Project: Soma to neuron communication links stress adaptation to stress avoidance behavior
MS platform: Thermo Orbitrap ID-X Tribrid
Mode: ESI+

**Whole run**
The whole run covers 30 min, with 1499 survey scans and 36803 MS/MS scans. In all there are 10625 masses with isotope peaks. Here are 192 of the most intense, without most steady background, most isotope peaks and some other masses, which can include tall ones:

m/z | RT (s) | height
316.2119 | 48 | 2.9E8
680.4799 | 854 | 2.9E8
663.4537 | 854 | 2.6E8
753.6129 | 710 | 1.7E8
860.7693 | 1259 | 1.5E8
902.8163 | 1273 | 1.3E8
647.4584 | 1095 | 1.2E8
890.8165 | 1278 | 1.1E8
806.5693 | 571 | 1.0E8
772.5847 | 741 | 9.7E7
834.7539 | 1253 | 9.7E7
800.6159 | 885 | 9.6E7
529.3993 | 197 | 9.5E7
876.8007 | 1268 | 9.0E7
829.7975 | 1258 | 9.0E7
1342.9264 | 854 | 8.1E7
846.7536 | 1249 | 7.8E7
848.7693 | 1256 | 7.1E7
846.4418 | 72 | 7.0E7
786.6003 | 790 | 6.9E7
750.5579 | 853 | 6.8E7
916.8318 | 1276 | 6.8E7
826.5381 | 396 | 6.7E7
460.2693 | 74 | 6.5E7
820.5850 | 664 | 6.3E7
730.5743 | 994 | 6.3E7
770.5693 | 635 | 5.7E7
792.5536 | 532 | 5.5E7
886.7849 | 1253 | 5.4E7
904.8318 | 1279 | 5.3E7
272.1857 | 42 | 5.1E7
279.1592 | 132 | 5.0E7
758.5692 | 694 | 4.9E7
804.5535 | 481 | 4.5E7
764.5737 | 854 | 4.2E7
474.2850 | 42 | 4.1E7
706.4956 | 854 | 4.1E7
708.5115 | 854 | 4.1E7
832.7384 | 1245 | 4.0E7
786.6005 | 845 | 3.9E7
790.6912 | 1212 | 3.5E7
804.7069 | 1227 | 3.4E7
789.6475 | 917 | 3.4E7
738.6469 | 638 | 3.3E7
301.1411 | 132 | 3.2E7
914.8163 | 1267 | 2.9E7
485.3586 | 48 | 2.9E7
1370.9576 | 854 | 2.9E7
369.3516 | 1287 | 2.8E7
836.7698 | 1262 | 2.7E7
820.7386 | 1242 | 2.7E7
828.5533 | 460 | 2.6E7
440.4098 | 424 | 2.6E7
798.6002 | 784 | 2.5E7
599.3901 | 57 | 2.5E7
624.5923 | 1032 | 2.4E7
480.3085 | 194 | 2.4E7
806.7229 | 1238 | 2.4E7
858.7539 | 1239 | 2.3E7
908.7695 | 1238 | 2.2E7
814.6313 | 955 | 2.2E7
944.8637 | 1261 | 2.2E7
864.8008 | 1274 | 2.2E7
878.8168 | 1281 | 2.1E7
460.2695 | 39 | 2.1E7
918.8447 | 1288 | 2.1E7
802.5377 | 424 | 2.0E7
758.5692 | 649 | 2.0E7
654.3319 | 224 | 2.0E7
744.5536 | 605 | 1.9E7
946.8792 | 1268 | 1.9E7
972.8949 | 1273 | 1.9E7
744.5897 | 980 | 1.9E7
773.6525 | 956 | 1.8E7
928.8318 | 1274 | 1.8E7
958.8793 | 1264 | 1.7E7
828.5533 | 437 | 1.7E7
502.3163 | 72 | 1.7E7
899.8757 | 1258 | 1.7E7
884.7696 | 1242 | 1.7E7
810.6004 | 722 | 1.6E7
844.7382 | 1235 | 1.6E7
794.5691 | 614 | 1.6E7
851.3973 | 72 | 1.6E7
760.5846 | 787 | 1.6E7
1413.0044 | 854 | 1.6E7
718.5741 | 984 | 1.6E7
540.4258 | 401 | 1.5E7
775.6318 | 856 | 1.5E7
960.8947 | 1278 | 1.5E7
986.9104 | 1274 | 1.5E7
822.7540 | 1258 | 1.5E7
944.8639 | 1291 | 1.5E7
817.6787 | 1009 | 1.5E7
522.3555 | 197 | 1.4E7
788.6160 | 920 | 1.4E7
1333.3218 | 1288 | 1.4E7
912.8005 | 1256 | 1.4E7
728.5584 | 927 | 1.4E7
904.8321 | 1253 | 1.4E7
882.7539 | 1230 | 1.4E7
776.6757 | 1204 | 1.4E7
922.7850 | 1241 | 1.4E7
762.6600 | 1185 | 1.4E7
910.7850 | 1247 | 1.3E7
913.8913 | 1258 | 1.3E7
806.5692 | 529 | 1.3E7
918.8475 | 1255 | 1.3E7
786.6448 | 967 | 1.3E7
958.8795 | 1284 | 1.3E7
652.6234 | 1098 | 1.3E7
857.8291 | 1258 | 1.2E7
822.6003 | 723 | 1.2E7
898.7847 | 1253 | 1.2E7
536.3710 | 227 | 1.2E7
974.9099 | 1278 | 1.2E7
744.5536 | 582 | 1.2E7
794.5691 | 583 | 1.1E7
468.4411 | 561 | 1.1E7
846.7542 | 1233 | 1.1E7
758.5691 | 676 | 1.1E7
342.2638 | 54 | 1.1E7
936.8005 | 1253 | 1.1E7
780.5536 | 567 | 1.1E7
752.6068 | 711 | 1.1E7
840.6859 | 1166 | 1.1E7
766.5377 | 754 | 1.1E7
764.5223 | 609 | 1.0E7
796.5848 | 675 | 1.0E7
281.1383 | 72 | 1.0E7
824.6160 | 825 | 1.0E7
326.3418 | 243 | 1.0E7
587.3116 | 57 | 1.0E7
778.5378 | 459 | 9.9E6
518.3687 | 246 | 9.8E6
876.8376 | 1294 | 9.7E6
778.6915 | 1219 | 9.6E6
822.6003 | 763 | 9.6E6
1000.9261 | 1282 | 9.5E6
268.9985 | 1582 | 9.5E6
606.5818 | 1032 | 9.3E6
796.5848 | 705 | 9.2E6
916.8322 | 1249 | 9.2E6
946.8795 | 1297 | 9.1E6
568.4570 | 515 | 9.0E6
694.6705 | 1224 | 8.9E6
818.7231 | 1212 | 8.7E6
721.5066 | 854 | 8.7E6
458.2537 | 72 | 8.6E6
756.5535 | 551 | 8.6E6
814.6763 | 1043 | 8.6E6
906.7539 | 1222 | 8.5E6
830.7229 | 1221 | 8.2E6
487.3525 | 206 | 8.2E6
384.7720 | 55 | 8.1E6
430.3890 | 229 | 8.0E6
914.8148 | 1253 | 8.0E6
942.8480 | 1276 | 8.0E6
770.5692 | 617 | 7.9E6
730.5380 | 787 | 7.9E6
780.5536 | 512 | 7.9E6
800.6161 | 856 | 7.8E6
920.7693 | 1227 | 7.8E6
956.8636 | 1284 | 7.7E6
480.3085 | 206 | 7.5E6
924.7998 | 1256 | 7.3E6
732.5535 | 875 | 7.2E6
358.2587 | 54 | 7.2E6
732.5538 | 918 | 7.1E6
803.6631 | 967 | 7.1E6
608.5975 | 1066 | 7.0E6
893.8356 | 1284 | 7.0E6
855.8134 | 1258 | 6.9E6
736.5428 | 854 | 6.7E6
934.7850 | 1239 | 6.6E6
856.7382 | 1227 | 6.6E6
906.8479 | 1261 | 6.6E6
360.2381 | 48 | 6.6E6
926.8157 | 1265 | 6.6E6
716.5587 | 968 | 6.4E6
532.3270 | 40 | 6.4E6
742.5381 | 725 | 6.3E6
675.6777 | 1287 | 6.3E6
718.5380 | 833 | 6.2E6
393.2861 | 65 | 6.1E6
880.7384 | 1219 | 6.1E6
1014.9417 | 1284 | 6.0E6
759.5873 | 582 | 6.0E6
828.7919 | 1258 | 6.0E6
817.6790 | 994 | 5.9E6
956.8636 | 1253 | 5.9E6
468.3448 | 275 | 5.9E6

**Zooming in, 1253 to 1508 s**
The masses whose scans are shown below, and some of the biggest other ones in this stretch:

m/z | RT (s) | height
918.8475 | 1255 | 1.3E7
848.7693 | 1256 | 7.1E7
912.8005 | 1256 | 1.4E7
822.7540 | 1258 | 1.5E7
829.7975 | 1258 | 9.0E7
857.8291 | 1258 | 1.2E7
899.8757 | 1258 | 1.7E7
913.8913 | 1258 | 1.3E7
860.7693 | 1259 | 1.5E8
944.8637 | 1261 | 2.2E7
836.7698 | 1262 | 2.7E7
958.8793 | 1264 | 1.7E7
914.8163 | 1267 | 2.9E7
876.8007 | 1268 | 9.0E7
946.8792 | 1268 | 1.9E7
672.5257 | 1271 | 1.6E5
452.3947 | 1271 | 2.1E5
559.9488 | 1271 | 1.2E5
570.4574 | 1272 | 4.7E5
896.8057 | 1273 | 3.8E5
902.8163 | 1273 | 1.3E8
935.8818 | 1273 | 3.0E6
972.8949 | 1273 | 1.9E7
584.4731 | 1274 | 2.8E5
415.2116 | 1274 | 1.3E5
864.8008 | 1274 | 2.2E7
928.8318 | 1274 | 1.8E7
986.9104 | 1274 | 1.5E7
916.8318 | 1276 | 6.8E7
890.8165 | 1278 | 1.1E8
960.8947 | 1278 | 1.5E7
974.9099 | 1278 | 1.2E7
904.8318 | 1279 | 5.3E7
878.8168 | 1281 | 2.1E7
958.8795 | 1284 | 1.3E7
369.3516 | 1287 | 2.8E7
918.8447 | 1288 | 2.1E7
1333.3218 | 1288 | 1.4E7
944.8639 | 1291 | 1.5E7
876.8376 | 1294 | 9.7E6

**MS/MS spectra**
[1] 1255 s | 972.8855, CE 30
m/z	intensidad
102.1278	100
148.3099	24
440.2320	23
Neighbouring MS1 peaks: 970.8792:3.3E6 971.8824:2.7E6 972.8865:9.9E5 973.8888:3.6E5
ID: Tentative composition C62H116NO6+. The selected precursor is its M+2 isotope peak.

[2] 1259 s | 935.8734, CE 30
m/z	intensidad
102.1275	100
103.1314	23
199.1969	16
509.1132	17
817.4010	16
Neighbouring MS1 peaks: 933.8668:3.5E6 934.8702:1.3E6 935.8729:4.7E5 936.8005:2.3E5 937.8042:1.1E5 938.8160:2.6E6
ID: Composition C58H115N2O6+; not identified further. Another ion of the same compound would help confirm this.
Peak formulas, by exact mass:
- m/z 102.1275 C6H16N+

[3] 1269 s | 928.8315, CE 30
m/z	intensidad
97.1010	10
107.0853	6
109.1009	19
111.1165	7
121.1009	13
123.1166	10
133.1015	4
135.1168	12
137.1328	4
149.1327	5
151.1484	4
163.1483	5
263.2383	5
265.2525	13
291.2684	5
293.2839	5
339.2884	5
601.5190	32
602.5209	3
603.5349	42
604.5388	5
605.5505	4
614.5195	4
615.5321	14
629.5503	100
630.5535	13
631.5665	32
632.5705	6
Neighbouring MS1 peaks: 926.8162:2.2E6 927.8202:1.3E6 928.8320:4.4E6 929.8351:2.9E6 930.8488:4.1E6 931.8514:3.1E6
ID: [M+NH4]+ of TG 56:4, C59H106O6 (rule-based lipid annotation).
Peak formulas, by exact mass:
- m/z 97.1010 C7H13+
- m/z 107.0853 C8H11+
- m/z 109.1009 C8H13+
- m/z 111.1165 C8H15+
- m/z 121.1009 C9H13+
- m/z 123.1166 C9H15+
- m/z 135.1168 C10H15+
- m/z 137.1328 C10H17+
- m/z 149.1327 C11H17+
- m/z 163.1483 C12H19+
- m/z 265.2525 C18H33O+
- m/z 291.2684 C20H35O+
- m/z 293.2839 C20H37O+
- m/z 339.2884 C21H39O3+
- m/z 601.5190 C39H69O4+
- m/z 603.5349 C39H71O4+
- m/z 605.5505 C39H73O4+
- m/z 615.5321 C40H71O4+
- m/z 629.5503 C41H73O4+
- m/z 631.5665 C41H75O4+

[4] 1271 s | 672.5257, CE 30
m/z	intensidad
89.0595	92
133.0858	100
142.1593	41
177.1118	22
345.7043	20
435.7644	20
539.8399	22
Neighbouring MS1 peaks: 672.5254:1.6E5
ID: Composition C34H74NO11+; not identified further.
Peak formulas, by exact mass:
- m/z 89.0595 C4H9O2+
- m/z 133.0858 C6H13O3+
- m/z 177.1118 C8H17O4+

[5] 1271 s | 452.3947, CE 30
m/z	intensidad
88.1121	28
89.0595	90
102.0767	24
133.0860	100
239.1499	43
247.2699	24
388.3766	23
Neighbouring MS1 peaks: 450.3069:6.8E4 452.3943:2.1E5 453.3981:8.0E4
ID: Composition C24H54NO6+; not identified further.

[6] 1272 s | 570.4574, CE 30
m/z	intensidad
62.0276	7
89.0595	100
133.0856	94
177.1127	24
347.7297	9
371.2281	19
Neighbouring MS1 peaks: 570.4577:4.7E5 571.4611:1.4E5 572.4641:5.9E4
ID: Ion C29H64NO9+, likely [M+NH4]+ of C29H60O9; structure open. Likely class: Organooxygen compounds.
Structure candidates for C29H60O9 [M+NH4]+, most likely first:
- CCCCCCCCCCCC(C)OCCOCCOCCOCCOCCOCCOCCOCCO (0.26)
- CCCCCCCCCCCCCOCCOCCOCCOCCOCCOCCOCCOCCO (0.14)
- CCCCCCCCCCC(CC)OCCOCCOCCOCCOCCOCCOCCOCCO (in silico) (0.04)
- CCCCCCC(CCCCCC)OCCOCCOCCOCCOCCOCCOCCOCCO (in silico) (0.03)
- other (0.53)
Peak formulas, by exact mass:
- m/z 89.0595 C4H9O2+
- m/z 133.0856 C6H13O3+
- m/z 177.1127 C8H17O4+

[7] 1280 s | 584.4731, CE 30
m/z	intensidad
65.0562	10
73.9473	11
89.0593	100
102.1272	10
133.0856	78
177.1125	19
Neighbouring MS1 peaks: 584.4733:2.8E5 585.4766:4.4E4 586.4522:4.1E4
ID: [M+NH4]+ of C30H62O9; a weak lead is CCCCCCCCCCCCCCOCCOCCOCCOCCOCCOCCOCCOCCO or something close to it.
Peak formulas, by exact mass:
- m/z 89.0593 C4H9O2+
- m/z 133.0856 C6H13O3+
- m/z 177.1125 C8H17O4+

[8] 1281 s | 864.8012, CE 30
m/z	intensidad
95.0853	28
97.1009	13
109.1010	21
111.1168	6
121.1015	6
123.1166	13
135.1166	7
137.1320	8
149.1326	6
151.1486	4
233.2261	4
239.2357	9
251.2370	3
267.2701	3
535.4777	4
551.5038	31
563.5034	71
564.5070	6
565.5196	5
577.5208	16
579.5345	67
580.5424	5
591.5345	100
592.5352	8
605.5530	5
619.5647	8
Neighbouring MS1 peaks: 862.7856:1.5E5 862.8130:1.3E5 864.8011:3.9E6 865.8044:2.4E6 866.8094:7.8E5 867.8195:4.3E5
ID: [M+NH4]+ of TG 51:1, C54H102O6 (rule-based lipid annotation). Sum composition; the individual chains are not resolved.
Peak formulas, by exact mass:
- m/z 95.0853 C7H11+
- m/z 97.1009 C7H13+
- m/z 109.1010 C8H13+
- m/z 111.1168 C8H15+
- m/z 121.1015 C9H13+
- m/z 123.1166 C9H15+
- m/z 135.1166 C10H15+
- m/z 137.1320 C10H17+
- m/z 149.1326 C11H17+
- m/z 151.1486 C11H19+
- m/z 239.2357 C16H31O+
- m/z 551.5038 C35H67O4+
- m/z 563.5034 C36H67O4+
- m/z 565.5196 C36H69O4+
- m/z 579.5345 C37H71O4+
- m/z 591.5345 C38H71O4+
- m/z 619.5647 C40H75O4+

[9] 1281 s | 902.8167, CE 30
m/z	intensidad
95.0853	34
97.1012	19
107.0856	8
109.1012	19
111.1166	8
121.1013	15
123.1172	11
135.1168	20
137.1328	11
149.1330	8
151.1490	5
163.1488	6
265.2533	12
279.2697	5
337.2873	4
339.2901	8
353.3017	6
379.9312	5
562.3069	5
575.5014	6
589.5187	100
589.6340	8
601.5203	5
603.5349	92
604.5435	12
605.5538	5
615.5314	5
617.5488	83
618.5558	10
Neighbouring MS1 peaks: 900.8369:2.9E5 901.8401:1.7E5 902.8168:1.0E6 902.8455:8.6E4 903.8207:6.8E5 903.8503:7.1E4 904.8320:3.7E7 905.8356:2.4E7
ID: Level 3: TG 54:3 | C57H104O6 | [M+NH4]+.
Peak formulas, by exact mass:
- m/z 95.0853 C7H11+
- m/z 97.1012 C7H13+
- m/z 107.0856 C8H11+
- m/z 109.1012 C8H13+
- m/z 111.1166 C8H15+
- m/z 121.1013 C9H13+
- m/z 123.1172 C9H15+
- m/z 135.1168 C10H15+
- m/z 137.1328 C10H17+
- m/z 149.1330 C11H17+
- m/z 163.1488 C12H19+
- m/z 575.5014 C37H67O4+
- m/z 589.5187 C38H69O4+
- m/z 603.5349 C39H71O4+
- m/z 617.5488 C40H73O4+
- m/z 618.5558 C40H74O4+•

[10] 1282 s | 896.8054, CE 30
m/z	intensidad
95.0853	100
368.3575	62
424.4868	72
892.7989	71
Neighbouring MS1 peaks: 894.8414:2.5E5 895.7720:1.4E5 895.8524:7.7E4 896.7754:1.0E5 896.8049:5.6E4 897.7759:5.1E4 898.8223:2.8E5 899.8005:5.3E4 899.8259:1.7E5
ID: Composition C56H107NNaO5+; not identified further. Another ion of the same compound would help confirm this.
Peak formulas, by exact mass:
- m/z 95.0853 C7H11+
- m/z 424.4868 C29H62N+

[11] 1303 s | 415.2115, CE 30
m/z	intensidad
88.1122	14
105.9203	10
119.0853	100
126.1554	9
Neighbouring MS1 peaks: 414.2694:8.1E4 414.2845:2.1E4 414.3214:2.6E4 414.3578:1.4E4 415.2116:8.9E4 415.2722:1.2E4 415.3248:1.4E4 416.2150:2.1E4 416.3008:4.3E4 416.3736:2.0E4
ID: Tentative composition C24H31O6+.
Structure candidates, most likely first:
- Schizandrin, COc1cc2c(c(OC)c1OC)-c1c(cc(OC)c(OC)c1OC)CC(C)(O)C(C)C2 as [M+H-H2O]+ (0.26)
- Dimethyldibenzylidene sorbitol, Cc1ccc(C2OC3COC(c4ccc(C)c(C)c4)OC3C(C(O)CO)O2)cc1C as [M+H]+ (0.05)
- CCc1ccc(C2OC3COC(c4ccc(CC)cc4)OC3C(C(O)CO)O2)cc1 as [M+H]+ (0.04)
- other (0.65)
Peak formulas, by exact mass:
- m/z 119.0853 C9H11+

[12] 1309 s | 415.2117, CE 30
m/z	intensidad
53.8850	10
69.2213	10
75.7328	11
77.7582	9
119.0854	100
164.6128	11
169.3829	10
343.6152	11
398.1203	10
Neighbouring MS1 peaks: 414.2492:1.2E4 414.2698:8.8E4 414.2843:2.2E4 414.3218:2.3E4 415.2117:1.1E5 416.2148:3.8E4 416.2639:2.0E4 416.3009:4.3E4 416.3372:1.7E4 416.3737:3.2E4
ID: Tentative composition C24H31O6+. A better scan would help confirm this.
Structure candidates, most likely first:
- Schizandrin, COc1cc2c(c(OC)c1OC)-c1c(cc(OC)c(OC)c1OC)CC(C)(O)C(C)C2 as [M+H-H2O]+ (0.21)
- Dimethyldibenzylidene sorbitol, Cc1ccc(C2OC3COC(c4ccc(C)c(C)c4)OC3C(C(O)CO)O2)cc1C as [M+H]+ (0.04)
- other (0.75)
Peak formulas, by exact mass:
- m/z 119.0854 C9H11+

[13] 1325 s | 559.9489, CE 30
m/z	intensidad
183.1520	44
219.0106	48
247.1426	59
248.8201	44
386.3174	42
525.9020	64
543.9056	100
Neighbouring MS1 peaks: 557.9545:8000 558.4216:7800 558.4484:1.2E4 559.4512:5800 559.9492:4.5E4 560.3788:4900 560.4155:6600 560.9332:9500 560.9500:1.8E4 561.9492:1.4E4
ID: Reads as inorganic or metal-containing ion. A better scan would help confirm this.

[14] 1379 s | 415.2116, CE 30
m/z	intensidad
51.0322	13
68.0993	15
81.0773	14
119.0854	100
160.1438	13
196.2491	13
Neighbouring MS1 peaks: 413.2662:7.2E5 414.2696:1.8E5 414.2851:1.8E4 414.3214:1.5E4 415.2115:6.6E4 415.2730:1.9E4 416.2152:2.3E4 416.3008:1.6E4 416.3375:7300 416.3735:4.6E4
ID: Tentative composition C24H31O6+.
Structure candidates for C24H32O7 [M+H-H2O]+, most likely first:
- Schizandrin, COc1cc2c(c(OC)c1OC)-c1c(cc(OC)c(OC)c1OC)CC(C)(O)C(C)C2 (0.29)
- other (0.71)
Peak formulas, by exact mass:
- m/z 119.0854 C9H11+

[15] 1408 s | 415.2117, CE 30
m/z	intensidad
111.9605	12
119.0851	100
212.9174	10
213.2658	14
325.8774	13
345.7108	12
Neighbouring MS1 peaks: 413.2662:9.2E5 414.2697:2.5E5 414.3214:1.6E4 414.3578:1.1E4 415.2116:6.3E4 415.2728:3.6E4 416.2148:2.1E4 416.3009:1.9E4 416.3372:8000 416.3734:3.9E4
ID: Tentative composition C24H31O6+.
Structure candidates, most likely first:
- Schizandrin, COc1cc2c(c(OC)c1OC)-c1c(cc(OC)c(OC)c1OC)CC(C)(O)C(C)C2 as [M+H-H2O]+ (0.29)
- Dimethyldibenzylidene sorbitol, Cc1ccc(C2OC3COC(c4ccc(C)c(C)c4)OC3C(C(O)CO)O2)cc1C as [M+H]+ (0.04)
- other (0.67)
Peak formulas, by exact mass:
- m/z 119.0851 C9H11+

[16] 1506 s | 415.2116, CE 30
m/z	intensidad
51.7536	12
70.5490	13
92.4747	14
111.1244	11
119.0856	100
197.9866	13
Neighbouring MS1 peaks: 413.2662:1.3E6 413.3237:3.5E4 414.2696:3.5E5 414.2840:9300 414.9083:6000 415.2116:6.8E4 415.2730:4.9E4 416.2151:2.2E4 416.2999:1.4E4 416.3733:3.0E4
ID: Tentative composition C24H31O6+.
Structure candidates, most likely first:
- Schizandrin, COc1cc2c(c(OC)c1OC)-c1c(cc(OC)c(OC)c1OC)CC(C)(O)C(C)C2 as [M+H-H2O]+ (0.26)
- CCc1ccc(C2OC3COC(c4ccc(CC)cc4)OC3C(C(O)CO)O2)cc1 as [M+H]+ (0.04)
- other (0.70)
Peak formulas, by exact mass:
- m/z 119.0856 C9H11+

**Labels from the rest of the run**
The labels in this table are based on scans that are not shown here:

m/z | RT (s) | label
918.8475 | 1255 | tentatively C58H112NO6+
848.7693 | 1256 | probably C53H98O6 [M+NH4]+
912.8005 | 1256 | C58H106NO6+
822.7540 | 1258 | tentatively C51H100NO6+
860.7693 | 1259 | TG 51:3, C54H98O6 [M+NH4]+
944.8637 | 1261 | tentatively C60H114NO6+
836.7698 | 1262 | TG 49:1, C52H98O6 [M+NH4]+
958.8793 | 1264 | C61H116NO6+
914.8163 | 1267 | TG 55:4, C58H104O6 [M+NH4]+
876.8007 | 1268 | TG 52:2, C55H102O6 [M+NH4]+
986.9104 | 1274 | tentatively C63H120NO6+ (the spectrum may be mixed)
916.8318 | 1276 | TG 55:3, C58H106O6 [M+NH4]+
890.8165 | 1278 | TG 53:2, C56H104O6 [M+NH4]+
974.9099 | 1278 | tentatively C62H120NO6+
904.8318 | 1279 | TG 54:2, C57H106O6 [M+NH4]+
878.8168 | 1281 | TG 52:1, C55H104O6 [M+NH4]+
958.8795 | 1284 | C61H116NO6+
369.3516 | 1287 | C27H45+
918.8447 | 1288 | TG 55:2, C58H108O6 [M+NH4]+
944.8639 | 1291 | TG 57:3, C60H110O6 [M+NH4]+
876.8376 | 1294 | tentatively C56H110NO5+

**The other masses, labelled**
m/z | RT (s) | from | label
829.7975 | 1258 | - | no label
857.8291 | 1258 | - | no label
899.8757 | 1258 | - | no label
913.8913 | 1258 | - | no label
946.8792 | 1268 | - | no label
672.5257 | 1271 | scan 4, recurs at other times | C34H74NO11+ (perhaps background, or a peak's tail)
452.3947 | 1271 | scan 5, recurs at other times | C24H54NO6+ (perhaps background, or a peak's tail)
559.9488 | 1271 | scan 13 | probably an inorganic or metal-containing ion
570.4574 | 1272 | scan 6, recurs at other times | probably C29H60O9 [M+NH4]+ (perhaps background, or a peak's tail)
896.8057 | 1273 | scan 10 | probably C56H107NNaO5+
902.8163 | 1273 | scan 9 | TG 54:3, C57H104O6 [M+NH4]+
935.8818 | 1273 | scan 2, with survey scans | probably an isotope peak of 934.8761, and not the ion that its scan alone suggests
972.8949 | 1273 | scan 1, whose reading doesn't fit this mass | no label
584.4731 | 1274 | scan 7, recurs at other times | tentatively CCCCCCCCCCCCCCOCCOCCOCCOCCOCCOCCOCCOCCO or an isomer, C30H62O9 [M+NH4]+, usually a lab contaminant (perhaps background, or a peak's tail)
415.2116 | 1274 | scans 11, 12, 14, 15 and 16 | tentatively C24H31O6+
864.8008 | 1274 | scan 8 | TG 51:1, C54H102O6 [M+NH4]+
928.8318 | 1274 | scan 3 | TG 56:4, C59H106O6 [M+NH4]+
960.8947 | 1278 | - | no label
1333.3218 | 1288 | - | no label